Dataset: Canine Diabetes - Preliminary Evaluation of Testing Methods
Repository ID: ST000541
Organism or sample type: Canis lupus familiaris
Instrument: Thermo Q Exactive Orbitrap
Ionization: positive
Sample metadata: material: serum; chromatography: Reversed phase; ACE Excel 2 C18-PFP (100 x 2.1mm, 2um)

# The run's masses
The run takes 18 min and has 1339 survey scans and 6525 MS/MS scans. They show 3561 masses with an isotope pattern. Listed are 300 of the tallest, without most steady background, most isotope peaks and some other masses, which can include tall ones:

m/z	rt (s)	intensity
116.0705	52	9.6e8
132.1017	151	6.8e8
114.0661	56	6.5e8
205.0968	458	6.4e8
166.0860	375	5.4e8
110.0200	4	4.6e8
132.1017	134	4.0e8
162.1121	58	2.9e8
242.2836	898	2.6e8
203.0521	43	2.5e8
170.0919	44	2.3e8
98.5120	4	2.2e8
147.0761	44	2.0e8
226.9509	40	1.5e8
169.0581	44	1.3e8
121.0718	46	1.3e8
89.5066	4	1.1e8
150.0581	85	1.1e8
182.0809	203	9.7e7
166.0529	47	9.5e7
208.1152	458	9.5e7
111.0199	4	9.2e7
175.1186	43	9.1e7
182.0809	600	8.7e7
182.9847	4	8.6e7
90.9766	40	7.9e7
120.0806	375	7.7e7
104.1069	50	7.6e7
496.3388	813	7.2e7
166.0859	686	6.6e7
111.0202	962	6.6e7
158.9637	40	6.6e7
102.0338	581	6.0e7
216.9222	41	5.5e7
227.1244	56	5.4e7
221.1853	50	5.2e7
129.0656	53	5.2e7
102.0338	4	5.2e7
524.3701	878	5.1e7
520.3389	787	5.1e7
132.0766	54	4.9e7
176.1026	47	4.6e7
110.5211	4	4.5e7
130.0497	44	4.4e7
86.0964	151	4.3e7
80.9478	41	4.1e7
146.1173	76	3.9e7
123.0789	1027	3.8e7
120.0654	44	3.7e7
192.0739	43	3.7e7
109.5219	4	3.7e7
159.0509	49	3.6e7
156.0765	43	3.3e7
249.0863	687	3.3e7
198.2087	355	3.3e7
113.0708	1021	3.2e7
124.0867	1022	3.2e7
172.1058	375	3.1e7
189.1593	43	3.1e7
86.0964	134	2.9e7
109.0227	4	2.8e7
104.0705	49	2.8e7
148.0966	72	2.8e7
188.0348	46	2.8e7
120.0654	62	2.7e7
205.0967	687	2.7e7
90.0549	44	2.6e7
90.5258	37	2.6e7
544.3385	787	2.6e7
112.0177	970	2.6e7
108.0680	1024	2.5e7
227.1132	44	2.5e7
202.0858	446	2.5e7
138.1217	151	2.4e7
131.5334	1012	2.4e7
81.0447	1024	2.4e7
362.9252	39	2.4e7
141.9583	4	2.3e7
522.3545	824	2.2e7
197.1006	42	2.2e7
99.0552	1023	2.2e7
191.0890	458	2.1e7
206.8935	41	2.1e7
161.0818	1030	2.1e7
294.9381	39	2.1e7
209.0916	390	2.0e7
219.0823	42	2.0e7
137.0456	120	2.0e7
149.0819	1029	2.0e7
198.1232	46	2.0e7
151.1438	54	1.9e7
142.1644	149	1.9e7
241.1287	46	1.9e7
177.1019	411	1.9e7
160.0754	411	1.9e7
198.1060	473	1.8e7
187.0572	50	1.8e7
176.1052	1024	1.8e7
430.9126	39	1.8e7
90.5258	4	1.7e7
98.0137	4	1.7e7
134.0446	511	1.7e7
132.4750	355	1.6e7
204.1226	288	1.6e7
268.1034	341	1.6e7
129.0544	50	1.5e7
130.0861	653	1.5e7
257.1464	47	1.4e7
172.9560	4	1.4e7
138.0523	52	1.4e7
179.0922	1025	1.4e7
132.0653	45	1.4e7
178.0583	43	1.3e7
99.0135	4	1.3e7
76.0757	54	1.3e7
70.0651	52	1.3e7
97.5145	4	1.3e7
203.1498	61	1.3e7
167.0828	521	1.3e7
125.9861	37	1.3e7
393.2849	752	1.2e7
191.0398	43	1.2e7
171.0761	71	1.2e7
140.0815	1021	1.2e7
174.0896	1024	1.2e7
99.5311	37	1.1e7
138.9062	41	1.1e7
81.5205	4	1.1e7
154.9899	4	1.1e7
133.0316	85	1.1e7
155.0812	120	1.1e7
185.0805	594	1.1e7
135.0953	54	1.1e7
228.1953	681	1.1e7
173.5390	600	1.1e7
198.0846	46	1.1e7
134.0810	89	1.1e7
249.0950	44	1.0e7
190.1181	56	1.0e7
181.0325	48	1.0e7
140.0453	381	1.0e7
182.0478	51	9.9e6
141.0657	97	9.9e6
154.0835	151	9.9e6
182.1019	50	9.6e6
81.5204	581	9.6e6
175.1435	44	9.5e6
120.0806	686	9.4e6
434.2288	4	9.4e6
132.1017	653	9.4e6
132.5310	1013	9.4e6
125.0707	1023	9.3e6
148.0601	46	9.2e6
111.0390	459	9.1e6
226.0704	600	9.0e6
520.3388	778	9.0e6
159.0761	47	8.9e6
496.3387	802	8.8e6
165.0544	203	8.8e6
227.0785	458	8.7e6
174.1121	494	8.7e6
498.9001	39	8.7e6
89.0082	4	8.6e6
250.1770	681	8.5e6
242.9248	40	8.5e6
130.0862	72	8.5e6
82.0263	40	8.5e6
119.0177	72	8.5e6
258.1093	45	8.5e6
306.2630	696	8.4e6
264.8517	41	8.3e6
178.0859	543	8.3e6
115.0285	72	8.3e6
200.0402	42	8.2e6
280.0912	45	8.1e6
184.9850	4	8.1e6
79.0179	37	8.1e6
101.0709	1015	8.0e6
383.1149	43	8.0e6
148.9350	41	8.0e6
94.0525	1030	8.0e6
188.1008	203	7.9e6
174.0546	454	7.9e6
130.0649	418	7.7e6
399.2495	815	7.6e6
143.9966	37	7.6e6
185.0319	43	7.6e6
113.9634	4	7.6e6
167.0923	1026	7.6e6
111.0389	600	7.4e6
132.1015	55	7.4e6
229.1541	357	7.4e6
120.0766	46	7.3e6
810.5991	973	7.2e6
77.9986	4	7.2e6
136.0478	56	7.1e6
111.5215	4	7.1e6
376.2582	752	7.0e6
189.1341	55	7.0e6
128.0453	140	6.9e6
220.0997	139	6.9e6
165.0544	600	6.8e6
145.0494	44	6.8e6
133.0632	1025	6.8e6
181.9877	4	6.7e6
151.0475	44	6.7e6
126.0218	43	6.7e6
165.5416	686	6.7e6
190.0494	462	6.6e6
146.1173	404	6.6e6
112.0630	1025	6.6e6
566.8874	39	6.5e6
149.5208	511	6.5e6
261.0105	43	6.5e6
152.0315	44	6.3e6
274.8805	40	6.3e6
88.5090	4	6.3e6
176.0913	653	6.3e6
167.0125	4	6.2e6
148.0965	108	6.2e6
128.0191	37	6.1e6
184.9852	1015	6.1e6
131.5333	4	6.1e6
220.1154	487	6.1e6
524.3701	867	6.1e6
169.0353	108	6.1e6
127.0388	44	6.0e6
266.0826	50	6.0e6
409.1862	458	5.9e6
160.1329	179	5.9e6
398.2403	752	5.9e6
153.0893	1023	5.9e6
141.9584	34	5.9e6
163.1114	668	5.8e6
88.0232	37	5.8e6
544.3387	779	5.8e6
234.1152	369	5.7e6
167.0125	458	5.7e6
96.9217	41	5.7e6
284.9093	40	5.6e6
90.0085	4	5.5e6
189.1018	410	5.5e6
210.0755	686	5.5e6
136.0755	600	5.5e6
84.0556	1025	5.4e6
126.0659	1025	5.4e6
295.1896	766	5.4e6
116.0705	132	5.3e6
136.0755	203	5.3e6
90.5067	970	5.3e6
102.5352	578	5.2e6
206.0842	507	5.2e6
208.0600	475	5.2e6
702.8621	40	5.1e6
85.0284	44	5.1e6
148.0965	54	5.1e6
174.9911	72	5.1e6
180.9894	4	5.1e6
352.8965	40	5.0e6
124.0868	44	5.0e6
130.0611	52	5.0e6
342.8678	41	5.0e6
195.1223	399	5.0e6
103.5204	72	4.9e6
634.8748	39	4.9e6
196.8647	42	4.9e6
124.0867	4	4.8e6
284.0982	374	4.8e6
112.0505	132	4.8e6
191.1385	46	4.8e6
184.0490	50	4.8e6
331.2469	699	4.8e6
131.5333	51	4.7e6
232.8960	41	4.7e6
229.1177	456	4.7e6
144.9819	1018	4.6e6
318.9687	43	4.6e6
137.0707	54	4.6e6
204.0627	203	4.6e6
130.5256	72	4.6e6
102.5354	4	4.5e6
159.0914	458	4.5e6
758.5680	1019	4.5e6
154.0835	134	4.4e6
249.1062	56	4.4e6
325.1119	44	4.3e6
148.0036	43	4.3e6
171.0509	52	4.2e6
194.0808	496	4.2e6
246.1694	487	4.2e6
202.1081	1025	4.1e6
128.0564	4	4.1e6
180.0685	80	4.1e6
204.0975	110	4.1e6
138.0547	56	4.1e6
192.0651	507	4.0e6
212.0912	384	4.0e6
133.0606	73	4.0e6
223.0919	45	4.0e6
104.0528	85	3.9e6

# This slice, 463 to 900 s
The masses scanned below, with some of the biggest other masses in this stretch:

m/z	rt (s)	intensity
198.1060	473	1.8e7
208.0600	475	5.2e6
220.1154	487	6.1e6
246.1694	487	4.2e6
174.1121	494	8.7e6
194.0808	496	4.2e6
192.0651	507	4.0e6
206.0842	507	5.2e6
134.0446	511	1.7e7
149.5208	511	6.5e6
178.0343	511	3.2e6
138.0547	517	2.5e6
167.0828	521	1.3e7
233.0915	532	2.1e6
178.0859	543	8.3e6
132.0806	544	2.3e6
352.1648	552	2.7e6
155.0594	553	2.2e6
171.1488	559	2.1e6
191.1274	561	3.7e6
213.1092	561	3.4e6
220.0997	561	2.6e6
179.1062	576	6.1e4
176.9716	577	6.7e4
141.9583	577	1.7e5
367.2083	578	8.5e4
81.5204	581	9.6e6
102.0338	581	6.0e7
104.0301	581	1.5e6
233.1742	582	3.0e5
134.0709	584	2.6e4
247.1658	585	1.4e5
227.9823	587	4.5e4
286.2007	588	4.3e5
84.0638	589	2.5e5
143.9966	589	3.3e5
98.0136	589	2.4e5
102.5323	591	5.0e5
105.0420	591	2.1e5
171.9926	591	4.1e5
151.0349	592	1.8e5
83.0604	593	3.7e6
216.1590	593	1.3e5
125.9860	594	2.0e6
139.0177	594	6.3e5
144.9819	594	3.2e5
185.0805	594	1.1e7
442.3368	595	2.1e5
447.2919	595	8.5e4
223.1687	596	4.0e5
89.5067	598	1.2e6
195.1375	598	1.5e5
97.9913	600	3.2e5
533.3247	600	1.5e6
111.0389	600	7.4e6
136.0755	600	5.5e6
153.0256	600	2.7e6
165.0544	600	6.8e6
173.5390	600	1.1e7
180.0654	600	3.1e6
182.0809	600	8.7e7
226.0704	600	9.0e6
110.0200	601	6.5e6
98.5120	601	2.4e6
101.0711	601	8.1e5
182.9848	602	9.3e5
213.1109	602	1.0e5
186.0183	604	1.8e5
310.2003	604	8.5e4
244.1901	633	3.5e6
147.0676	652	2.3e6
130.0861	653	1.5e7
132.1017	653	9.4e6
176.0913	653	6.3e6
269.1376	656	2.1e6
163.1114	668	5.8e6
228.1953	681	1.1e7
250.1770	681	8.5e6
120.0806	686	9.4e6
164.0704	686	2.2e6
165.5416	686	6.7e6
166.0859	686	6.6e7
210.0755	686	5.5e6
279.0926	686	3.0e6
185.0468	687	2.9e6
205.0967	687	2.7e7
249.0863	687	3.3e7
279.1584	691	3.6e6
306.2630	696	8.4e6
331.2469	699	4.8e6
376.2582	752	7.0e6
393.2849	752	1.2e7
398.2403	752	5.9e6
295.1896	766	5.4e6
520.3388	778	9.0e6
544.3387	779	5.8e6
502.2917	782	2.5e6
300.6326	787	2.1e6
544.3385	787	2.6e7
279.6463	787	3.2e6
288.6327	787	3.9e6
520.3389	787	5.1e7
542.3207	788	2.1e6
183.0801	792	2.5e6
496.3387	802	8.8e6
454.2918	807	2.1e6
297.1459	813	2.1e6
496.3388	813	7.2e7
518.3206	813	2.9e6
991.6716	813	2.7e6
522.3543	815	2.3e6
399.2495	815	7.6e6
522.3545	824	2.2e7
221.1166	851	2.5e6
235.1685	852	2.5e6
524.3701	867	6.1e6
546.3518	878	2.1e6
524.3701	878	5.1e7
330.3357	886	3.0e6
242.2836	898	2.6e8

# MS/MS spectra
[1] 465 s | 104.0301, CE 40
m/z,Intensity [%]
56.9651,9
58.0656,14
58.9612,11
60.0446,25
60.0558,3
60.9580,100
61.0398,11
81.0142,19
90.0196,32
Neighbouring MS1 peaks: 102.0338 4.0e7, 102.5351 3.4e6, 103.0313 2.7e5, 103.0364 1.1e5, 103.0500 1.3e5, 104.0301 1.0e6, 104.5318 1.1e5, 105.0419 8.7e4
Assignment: No annotation.

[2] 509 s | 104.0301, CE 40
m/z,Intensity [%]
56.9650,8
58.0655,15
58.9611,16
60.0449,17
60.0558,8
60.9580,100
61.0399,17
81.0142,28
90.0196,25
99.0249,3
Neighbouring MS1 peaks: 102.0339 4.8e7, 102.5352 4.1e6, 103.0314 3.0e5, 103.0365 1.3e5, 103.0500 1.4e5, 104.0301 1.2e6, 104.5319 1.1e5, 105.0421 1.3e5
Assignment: Unassigned.

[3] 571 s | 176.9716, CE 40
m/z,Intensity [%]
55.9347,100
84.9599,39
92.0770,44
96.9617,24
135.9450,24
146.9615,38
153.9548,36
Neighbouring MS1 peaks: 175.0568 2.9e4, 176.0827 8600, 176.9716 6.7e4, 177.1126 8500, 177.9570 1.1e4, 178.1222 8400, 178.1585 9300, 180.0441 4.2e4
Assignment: Reads as inorganic or metal-containing ion.

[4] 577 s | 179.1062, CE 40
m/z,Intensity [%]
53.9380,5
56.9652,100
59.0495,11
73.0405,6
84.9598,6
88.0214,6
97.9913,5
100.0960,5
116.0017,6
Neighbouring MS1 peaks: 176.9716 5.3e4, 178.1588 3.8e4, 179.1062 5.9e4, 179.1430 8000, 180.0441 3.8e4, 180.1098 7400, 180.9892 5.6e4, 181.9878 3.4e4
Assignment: Best ion formula, uncertain: C11H15O2+. The call may need more than this one scan. Some main peaks are unassigned, so the spectrum may be mixed.

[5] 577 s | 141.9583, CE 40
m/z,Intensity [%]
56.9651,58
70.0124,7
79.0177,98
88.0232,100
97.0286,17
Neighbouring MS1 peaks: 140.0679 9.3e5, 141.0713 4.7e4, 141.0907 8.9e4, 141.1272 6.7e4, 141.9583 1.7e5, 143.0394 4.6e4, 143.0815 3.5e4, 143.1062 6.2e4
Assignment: Unassigned.

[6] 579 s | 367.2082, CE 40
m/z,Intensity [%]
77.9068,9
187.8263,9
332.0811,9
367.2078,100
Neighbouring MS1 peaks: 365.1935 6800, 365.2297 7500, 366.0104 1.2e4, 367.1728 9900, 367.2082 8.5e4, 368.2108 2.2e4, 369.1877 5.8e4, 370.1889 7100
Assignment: Ion formula C18H32NaO6+; adduct and structure open. This ion alone may not settle the call.

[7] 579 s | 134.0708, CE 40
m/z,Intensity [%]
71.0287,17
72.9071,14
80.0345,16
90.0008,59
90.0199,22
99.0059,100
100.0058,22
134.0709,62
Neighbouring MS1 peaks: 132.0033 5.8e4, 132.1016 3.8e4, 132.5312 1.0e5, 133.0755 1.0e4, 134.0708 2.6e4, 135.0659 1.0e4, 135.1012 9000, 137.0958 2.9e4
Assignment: Best ion formula, uncertain: C7H8N3+. A better scan would help confirm this. Some main peaks are unassigned, so the spectrum may be mixed.

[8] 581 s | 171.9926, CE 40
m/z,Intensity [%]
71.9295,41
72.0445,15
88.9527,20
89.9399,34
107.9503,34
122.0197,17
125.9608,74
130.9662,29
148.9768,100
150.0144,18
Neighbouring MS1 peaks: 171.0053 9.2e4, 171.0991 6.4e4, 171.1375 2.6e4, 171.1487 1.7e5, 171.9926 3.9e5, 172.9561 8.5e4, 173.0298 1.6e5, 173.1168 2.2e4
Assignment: Reads as inorganic or metal-containing ion.

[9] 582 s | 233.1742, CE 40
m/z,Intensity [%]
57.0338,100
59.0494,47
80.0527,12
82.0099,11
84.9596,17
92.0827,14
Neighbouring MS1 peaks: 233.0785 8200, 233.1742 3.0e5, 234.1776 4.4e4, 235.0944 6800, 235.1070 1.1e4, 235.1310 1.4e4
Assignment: Ion formula C12H25O4+; adduct and structure open.
Fragment ions: 59.0494: C3H7O+ loss of C9H18O3; 57.0338: C3H5O+ loss of C9H20O3
Structure candidates, most likely first: C=CCOCC(C)OCC(C)OCC(C)O as [M+H]+: 0.05; Tetrapropylene glycol, CC(O)COC(C)COC(C)COC(C)CO as [M+H-H2O]+: 0.05; something else: 0.90

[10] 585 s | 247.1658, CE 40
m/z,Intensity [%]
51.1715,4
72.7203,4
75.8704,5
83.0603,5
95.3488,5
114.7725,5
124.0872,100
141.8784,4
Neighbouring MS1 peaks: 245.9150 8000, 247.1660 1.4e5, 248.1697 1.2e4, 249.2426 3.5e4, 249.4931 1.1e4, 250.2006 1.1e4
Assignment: Ion formula C12H19N6+; adduct and structure open. A better scan would help confirm this.
Fragment ions: 124.0872: C6H10N3+ loss of C6H9N3; 83.0603: C4H7N2+ loss of C8H12N4

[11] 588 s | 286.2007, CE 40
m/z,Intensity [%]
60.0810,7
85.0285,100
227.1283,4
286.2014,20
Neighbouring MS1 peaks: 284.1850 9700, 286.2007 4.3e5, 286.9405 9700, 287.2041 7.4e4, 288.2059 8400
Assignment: Ion formula C15H28NO4+; adduct and structure open.
Fragment ions: 286.2014: C15H28NO4+ precursor; 227.1283: C12H19O4+ loss of C3H9N; 85.0285: C4H5O2+; 60.0810: C3H10N+

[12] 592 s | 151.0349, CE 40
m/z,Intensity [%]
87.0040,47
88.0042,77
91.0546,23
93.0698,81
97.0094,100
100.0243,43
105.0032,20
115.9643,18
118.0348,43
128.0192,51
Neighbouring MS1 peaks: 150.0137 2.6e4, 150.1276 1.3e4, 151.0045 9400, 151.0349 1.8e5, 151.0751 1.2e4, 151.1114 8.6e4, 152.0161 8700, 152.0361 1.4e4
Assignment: Reads as magnesium adduct ion (MgC5H7N2O2+). A better scan would help confirm this.

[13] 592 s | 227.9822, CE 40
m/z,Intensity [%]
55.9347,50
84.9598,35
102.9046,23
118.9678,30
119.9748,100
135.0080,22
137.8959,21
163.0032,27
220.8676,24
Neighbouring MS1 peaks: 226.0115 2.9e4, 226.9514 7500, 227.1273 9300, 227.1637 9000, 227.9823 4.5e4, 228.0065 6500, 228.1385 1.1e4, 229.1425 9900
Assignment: Reads as inorganic or metal-containing ion.

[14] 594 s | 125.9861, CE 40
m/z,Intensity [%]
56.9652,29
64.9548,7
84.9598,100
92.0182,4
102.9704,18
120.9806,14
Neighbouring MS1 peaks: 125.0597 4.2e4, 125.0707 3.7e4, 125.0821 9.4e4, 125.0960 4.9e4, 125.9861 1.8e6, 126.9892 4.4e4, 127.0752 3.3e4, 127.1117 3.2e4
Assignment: Reads as inorganic or metal-containing ion.

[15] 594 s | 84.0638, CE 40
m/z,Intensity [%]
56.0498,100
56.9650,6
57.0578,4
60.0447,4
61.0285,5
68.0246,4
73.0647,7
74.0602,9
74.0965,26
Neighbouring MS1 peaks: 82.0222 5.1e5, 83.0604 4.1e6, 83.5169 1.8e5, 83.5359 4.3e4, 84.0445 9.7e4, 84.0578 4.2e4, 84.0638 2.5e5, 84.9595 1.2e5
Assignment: Ion formula C4H7N2+; adduct and structure open. What was isolated is the M+1 isotope of that ion. The spectrum may be mixed.

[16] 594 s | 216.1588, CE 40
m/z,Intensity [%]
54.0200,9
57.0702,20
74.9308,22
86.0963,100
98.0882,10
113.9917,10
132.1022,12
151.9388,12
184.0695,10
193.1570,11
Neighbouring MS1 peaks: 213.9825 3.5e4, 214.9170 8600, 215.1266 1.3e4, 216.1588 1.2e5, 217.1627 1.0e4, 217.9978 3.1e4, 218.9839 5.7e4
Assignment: Ion C11H22NO3+, likely [M+H]+ of C11H21NO3; structure open. A better scan would help confirm this.
Fragment ions: 132.1022: C6H14NO2+ loss of C5H8O; 86.0963: C5H12N+ loss of C6H10O3; 57.0702: C4H9+ loss of C7H13NO3

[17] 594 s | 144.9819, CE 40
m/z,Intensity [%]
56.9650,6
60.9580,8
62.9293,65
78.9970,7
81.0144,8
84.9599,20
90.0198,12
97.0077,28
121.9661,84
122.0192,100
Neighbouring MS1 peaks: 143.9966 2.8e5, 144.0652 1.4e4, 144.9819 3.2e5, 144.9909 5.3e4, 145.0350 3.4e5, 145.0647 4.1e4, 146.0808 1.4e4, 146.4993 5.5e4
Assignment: Reads as inorganic or metal-containing ion. The spectrum may be mixed.

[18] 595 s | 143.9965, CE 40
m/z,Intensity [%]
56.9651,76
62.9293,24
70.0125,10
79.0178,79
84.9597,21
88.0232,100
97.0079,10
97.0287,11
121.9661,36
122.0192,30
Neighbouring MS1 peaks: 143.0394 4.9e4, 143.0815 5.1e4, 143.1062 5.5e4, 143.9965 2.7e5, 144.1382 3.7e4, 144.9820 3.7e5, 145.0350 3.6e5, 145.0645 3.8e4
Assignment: No confident match or formula.

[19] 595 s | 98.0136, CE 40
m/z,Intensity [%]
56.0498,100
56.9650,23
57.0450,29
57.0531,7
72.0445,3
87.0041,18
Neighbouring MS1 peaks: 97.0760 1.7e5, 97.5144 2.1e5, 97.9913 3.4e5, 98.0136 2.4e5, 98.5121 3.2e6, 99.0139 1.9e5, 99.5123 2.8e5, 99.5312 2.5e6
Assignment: Unassigned. The spectrum may be mixed.

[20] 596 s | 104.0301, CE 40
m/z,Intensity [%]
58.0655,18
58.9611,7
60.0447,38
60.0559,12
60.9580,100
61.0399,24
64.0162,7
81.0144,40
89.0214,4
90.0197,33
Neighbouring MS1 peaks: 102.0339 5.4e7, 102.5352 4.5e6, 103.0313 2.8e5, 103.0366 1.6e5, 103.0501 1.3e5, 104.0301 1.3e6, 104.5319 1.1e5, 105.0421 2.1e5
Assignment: No annotation.

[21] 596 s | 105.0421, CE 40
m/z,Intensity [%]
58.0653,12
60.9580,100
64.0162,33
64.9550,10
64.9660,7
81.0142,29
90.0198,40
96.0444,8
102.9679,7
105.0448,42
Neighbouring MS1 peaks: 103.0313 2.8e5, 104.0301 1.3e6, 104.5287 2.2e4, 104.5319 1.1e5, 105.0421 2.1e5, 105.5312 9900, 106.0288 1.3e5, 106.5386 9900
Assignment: Ion formula C4H6N2Na+; adduct and structure open. This ion alone may not settle the call. Some main peaks are unassigned, so the spectrum may be mixed.

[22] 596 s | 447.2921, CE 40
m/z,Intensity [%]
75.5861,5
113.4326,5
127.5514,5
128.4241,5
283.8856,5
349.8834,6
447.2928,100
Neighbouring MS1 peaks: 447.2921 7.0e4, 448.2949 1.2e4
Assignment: Ion formula C21H44NaO8+; adduct and structure open. This ion alone may not settle the call.

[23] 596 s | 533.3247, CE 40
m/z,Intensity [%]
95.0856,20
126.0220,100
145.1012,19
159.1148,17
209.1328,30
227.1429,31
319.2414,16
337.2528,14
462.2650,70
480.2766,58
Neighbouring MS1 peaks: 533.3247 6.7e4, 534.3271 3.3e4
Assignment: Formula C26H45NO7S, ion [M+NH4]+. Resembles Taurocholic acid (CC(CCC(=O)NCCS(=O)(=O)O)C1CCC2C3C(O)CC4CC(O)CCC4(C)C3CC(O)C12C) but not peak for peak; possibly an isomer. (Lipids and lipid-like molecules / Steroids and steroid derivatives).
Fragment ions: 480.2766: C26H42NO5S+ loss of 2 H2O + NH3; 227.1429: C16H19O+; 145.1012: C11H13+; 126.0220: C2H8NO3S+; 95.0856: C7H11+

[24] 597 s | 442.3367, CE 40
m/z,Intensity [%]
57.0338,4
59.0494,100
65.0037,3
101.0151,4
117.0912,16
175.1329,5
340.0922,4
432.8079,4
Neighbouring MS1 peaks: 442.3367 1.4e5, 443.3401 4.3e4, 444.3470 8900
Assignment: [M+NH4]+ of C21H44O8, probably PPG (7), CC(O)COC(C)COC(C)COC(C)COC(C)COC(C)COC(C)CO. Class: Organooxygen compounds.
Fragment ions: 175.1329: C9H19O3+; 117.0912: C6H13O2+; 59.0494: C3H7O+
Structure candidates for C21H44O8 [M+NH4]+, most likely first: PPG (7), CC(O)COC(C)COC(C)COC(C)COC(C)COC(C)COC(C)CO: 0.83; CC(O)COCC(C)OCC(C)OCC(C)OCC(C)OCC(C)OCC(C)O: 0.03; something else: 0.14

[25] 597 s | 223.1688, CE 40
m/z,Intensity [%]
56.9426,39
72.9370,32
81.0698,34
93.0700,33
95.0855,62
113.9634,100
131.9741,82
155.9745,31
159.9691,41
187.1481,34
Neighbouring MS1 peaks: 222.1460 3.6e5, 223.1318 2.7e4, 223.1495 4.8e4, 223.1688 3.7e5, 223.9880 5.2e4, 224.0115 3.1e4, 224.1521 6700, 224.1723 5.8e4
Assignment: Ion C14H23O2+, likely [M+H]+ of C14H22O2; structure open. Some main peaks are unassigned, so the spectrum may be mixed.

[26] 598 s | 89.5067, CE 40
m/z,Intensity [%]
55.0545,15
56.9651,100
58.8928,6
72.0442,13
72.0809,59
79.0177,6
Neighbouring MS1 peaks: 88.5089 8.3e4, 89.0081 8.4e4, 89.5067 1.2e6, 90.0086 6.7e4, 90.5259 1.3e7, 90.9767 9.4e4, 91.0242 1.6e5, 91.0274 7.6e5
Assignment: No confident match or formula.

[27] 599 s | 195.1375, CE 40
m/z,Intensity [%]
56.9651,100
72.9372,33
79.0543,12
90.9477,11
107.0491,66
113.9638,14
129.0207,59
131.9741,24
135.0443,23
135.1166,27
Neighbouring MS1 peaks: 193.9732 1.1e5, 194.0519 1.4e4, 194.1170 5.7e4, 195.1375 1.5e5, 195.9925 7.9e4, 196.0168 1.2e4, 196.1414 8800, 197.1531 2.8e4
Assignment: Ion formula C12H19O2+; adduct and structure open. A better scan would help confirm this. Some main peaks are unassigned, so the spectrum may be mixed.

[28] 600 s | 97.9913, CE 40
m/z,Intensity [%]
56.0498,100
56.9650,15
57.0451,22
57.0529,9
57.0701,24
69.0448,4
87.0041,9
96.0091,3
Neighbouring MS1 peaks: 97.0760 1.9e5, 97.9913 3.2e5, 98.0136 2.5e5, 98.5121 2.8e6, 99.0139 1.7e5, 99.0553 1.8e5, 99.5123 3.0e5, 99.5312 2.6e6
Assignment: No confident match or formula. The spectrum may be mixed.

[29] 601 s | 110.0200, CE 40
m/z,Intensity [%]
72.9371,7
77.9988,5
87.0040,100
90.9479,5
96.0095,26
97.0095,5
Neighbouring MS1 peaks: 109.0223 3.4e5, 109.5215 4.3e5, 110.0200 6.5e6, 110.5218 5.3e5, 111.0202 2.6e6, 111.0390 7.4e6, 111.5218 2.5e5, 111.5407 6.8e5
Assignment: Reads as inorganic or metal-containing ion.

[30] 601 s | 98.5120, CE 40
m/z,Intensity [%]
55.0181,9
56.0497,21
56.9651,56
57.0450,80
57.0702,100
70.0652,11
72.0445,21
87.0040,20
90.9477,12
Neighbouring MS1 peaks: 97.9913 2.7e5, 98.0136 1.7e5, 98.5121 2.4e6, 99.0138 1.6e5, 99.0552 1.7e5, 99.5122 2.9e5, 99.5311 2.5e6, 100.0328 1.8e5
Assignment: Not annotated.

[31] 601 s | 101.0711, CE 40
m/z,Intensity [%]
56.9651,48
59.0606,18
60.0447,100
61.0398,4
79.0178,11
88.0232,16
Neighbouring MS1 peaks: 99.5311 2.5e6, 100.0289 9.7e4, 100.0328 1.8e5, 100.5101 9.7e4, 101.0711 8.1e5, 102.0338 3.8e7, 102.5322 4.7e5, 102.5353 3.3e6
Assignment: Best ion formula, uncertain: C4H9N2O+.
Fragment ions: 60.0447: C2H6NO+ loss of C2H3N; 59.0606: C2H7N2+ loss of C2H2O

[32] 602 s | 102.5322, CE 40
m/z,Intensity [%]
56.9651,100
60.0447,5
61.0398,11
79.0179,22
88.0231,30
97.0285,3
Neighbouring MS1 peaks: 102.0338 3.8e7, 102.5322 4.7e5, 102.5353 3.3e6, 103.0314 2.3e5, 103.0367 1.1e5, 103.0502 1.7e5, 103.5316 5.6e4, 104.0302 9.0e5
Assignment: Unassigned. The spectrum may be mixed.

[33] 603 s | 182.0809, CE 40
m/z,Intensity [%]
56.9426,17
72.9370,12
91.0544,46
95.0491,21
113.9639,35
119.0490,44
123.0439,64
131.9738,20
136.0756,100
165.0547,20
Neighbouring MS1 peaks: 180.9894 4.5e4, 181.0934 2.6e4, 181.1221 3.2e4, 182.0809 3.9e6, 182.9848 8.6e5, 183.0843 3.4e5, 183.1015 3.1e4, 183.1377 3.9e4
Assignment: Formula C9H11NO3, ion [M+H]+. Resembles Tyrosine (c1cc(O)ccc1CC(N)C(=O)O) but not peak for peak; possibly an isomer. (Carboxylic acids and derivatives).
Fragment ions: 165.0547: C9H9O3+ loss of NH3; 136.0756: C8H10NO+ loss of CH2O2; 123.0439: C7H7O2+ loss of C2H5NO; 119.0490: C8H7O+ loss of CH5NO2; 95.0491: C6H7O+ loss of C3H5NO2; 91.0544: C7H7+ loss of C2H5NO3

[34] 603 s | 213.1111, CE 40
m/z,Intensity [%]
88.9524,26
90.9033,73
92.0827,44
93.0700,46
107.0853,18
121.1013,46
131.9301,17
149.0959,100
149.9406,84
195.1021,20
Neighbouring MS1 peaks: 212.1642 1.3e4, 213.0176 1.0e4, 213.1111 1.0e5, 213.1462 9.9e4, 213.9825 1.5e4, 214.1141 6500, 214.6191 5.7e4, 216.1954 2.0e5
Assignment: Precursor loses CH2O2 + H2O to 149.0959. The spectrum may be mixed.

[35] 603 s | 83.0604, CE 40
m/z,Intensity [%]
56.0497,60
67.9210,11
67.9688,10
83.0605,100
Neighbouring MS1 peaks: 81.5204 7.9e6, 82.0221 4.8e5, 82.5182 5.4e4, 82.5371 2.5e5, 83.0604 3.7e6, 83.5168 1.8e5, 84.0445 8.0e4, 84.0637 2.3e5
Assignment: Ion formula C4H7N2+; adduct and structure open.
Fragment ions: 83.0605: C4H7N2+ precursor; 56.0497: C3H6N+ loss of HCN
Structure candidates for C4H6N2 [M+H]+, most likely first: Fomepizole, Cc1cn[nH]c1: 0.41; 1-Methylimidazole, Cn1ccnc1: 0.11; 4-methylimidazole, Cc1cnc[nH]1: 0.06; something else: 0.42

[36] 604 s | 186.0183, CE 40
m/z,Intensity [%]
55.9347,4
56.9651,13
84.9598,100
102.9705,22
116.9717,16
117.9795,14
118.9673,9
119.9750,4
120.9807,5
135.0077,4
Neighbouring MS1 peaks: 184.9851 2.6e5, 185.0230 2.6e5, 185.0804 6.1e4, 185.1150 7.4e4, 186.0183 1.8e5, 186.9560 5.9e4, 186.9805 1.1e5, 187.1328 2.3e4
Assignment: Reads as inorganic or metal-containing ion.

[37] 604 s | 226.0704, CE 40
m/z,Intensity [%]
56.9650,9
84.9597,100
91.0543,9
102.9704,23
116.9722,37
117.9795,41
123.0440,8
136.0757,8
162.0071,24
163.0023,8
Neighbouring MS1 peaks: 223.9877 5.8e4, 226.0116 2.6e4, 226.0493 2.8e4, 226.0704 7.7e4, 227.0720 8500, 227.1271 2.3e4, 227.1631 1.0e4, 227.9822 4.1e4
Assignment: No annotation.

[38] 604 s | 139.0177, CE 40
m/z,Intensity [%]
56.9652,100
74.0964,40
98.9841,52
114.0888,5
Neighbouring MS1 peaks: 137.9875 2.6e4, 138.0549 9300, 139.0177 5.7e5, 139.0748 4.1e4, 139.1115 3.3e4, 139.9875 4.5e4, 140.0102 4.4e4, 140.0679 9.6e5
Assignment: Reads as inorganic or metal-containing ion.

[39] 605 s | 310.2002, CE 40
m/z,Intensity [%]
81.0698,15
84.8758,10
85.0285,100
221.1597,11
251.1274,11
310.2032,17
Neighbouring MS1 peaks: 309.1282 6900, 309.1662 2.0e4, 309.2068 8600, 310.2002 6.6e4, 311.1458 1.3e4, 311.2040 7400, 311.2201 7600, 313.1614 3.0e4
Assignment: Best ion formula, uncertain: C17H28NO4+.
Fragment ions: 310.2032: C17H28NO4+ precursor; 251.1274: C14H19O4+ loss of C3H9N; 85.0285: C4H5O2+; 81.0698: C6H9+

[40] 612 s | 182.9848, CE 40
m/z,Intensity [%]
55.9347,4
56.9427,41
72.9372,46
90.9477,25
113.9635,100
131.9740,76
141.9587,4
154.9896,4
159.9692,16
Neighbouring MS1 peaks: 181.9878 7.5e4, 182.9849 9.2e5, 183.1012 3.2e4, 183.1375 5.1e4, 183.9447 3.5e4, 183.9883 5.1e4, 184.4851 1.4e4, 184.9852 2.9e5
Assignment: Reads as inorganic or metal-containing ion.

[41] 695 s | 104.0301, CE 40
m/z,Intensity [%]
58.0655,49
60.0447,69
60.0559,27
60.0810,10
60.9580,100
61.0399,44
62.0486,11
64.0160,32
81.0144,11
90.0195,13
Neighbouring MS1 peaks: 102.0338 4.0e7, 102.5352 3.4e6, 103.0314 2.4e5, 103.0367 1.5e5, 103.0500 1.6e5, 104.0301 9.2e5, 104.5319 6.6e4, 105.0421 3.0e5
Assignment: No confident match or formula.

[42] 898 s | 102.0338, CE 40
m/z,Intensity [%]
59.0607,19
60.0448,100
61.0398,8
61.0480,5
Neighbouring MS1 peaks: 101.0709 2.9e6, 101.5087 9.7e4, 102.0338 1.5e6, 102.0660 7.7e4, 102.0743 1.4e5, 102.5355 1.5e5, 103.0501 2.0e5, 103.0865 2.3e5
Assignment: Unassigned.

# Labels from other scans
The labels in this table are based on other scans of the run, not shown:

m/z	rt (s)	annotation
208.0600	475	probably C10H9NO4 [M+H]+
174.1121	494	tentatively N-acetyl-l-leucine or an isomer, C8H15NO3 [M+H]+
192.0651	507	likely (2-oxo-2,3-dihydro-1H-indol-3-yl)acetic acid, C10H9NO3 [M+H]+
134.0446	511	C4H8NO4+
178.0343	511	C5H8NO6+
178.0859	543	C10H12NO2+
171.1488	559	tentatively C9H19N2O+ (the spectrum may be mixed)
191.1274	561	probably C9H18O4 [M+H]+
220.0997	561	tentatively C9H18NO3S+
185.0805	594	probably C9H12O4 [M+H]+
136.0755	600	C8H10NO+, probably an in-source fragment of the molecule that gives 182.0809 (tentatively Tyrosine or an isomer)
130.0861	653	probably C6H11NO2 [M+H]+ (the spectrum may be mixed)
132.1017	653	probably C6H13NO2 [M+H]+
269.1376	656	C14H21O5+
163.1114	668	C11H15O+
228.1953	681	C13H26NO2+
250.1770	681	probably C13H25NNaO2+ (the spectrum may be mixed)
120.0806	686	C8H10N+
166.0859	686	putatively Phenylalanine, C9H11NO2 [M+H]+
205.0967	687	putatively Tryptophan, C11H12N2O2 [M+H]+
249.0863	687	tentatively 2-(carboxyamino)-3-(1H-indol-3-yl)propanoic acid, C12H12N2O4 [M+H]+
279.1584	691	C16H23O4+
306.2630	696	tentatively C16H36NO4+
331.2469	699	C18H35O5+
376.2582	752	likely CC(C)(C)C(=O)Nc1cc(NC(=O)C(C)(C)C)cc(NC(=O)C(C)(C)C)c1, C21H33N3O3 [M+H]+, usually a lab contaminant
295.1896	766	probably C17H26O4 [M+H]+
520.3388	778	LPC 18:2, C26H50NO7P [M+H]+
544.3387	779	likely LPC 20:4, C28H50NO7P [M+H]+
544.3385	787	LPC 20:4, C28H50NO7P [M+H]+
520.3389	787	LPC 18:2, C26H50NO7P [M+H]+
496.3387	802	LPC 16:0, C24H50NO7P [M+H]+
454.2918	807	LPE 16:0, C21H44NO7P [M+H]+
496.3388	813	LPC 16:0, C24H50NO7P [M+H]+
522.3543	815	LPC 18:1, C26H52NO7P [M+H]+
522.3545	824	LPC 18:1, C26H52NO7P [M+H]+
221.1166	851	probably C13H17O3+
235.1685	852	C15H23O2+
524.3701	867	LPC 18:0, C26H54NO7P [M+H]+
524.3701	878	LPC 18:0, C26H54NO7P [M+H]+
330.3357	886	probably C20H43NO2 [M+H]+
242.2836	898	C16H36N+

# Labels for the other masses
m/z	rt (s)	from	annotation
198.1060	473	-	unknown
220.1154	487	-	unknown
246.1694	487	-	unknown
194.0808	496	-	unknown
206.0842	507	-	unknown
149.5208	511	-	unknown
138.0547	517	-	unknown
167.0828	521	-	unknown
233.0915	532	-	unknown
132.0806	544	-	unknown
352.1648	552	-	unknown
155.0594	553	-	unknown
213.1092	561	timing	probably [M+Na]+ of the molecule that gives 191.1274 (C9H18O4)
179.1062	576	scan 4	tentatively C11H15O2+ (the spectrum may be mixed)
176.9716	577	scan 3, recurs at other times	probably an inorganic or metal-containing ion (perhaps background, or a peak's tail)
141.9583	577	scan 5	unknown
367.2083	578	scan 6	probably C18H32NaO6+
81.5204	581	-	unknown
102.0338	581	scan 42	unknown
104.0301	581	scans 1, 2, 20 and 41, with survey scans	probably an isotope peak of 102.0338
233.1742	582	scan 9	C12H25O4+
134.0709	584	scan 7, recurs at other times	tentatively C7H8N3+ (the spectrum may be mixed) (perhaps background, or a peak's tail)
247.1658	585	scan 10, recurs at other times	probably C12H19N6+ (perhaps background, or a peak's tail)
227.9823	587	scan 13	probably an inorganic or metal-containing ion
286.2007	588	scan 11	C15H28NO4+
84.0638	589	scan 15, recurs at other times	perhaps an isotope peak of C4H7N2+ (perhaps background, or a peak's tail)
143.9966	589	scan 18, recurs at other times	unknown (perhaps background, or a peak's tail)
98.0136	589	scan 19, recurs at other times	unknown (perhaps background, or a peak's tail)
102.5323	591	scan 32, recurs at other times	unknown (perhaps background, or a peak's tail)
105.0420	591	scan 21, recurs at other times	probably C4H6N2Na+ (the spectrum may be mixed) (perhaps background, or a peak's tail)
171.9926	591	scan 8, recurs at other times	probably an inorganic or metal-containing ion (perhaps background, or a peak's tail)
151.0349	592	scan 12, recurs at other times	probably a magnesium adduct ion (perhaps background, or a peak's tail)
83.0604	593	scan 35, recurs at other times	C4H7N2+ (perhaps background, or a peak's tail)
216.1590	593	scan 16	probably C11H21NO3 [M+H]+
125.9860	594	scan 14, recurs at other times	probably an inorganic or metal-containing ion (perhaps background, or a peak's tail)
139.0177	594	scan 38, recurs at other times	probably an inorganic or metal-containing ion (perhaps background, or a peak's tail)
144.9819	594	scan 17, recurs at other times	probably an inorganic or metal-containing ion (perhaps background, or a peak's tail)
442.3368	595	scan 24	likely PPG (7), C21H44O8 [M+NH4]+, usually a lab contaminant
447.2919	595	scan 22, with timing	probably [M+Na]+ of the molecule that gives 442.3368 (likely PPG (7)), usually a lab contaminant
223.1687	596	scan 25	probably C14H22O2 [M+H]+ (the spectrum may be mixed)
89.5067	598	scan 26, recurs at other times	unknown (perhaps background, or a peak's tail)
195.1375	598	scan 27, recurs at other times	probably C12H19O2+ (the spectrum may be mixed) (perhaps background, or a peak's tail)
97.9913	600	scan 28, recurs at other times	unknown (perhaps background, or a peak's tail)
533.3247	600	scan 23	tentatively Taurocholic acid or an isomer, C26H45NO7S [M+NH4]+
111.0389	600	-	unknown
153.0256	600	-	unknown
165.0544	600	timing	probably [M+H-NH3]+ of the molecule that gives 182.0809 (tentatively Tyrosine or an isomer)
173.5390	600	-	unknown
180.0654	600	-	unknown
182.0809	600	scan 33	tentatively Tyrosine or an isomer, C9H11NO3 [M+H]+
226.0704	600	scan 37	unknown
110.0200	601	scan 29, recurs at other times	probably an inorganic or metal-containing ion (perhaps background, or a peak's tail)
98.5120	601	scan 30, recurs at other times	unknown (perhaps background, or a peak's tail)
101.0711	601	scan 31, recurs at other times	tentatively C4H9N2O+ (perhaps background, or a peak's tail)
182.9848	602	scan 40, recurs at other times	probably an inorganic or metal-containing ion (perhaps background, or a peak's tail)
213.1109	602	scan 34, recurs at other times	unknown (perhaps background, or a peak's tail)
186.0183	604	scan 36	probably an inorganic or metal-containing ion
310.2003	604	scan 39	tentatively C17H28NO4+
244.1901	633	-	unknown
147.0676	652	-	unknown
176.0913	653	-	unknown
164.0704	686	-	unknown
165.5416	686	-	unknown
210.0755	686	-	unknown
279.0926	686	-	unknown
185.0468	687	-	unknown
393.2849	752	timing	probably [M+NH4]+ of the molecule that gives 376.2582 (C21H33N3O3), usually a lab contaminant
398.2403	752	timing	probably [M+Na]+ of the molecule that gives 376.2582 (C21H33N3O3), usually a lab contaminant
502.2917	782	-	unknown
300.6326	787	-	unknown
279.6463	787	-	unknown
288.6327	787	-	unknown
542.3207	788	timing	probably [M+Na]+ of the molecule that gives 520.3389 (LPC 18:2)
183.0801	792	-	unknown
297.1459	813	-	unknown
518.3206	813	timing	probably [M+Na]+ of the molecule that gives 496.3388 (LPC 16:0)
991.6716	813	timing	probably [2M+H]+ of the molecule that gives 496.3388 (LPC 16:0)
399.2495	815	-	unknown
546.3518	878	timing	probably [M+Na]+ of the molecule that gives 524.3701 (LPC 18:0)

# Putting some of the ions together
- At 561 s, 2 masses probably come from one molecule, C9H18O4: 191.1274 [M+H]+ and 213.1092 [M+Na]+.
- At 595 s, 2 masses probably come from one molecule, likely PPG (7) (C21H44O8), usually a lab contaminant: 442.3368 [M+NH4]+ and 447.2919 [M+Na]+.
- At 600 s, 3 masses probably come from one molecule, tentatively Tyrosine or an isomer (C9H11NO3): 182.0809 [M+H]+, 165.0544 [M+H-NH3]+ and 136.0755 fragment.
- At 752 s, 3 masses probably come from one molecule, likely CC(C)(C)C(=O)Nc1cc(NC(=O)C(C)(C)C)cc(NC(=O)C(C)(C)C)c1 (C21H33N3O3), usually a lab contaminant: 376.2582 [M+H]+, 398.2403 [M+Na]+ and 393.2849 [M+NH4]+.
- At 787 s, 2 masses probably come from one molecule, LPC 18:2 (C26H50NO7P): 520.3389 [M+H]+ and 542.3207 [M+Na]+.
- At 813 s, 3 masses probably come from one molecule, LPC 16:0 (C24H50NO7P): 496.3388 [M+H]+, 518.3206 [M+Na]+ and 991.6716 [2M+H]+.
- At 878 s, 2 masses probably come from one molecule, LPC 18:0 (C26H54NO7P): 524.3701 [M+H]+ and 546.3518 [M+Na]+.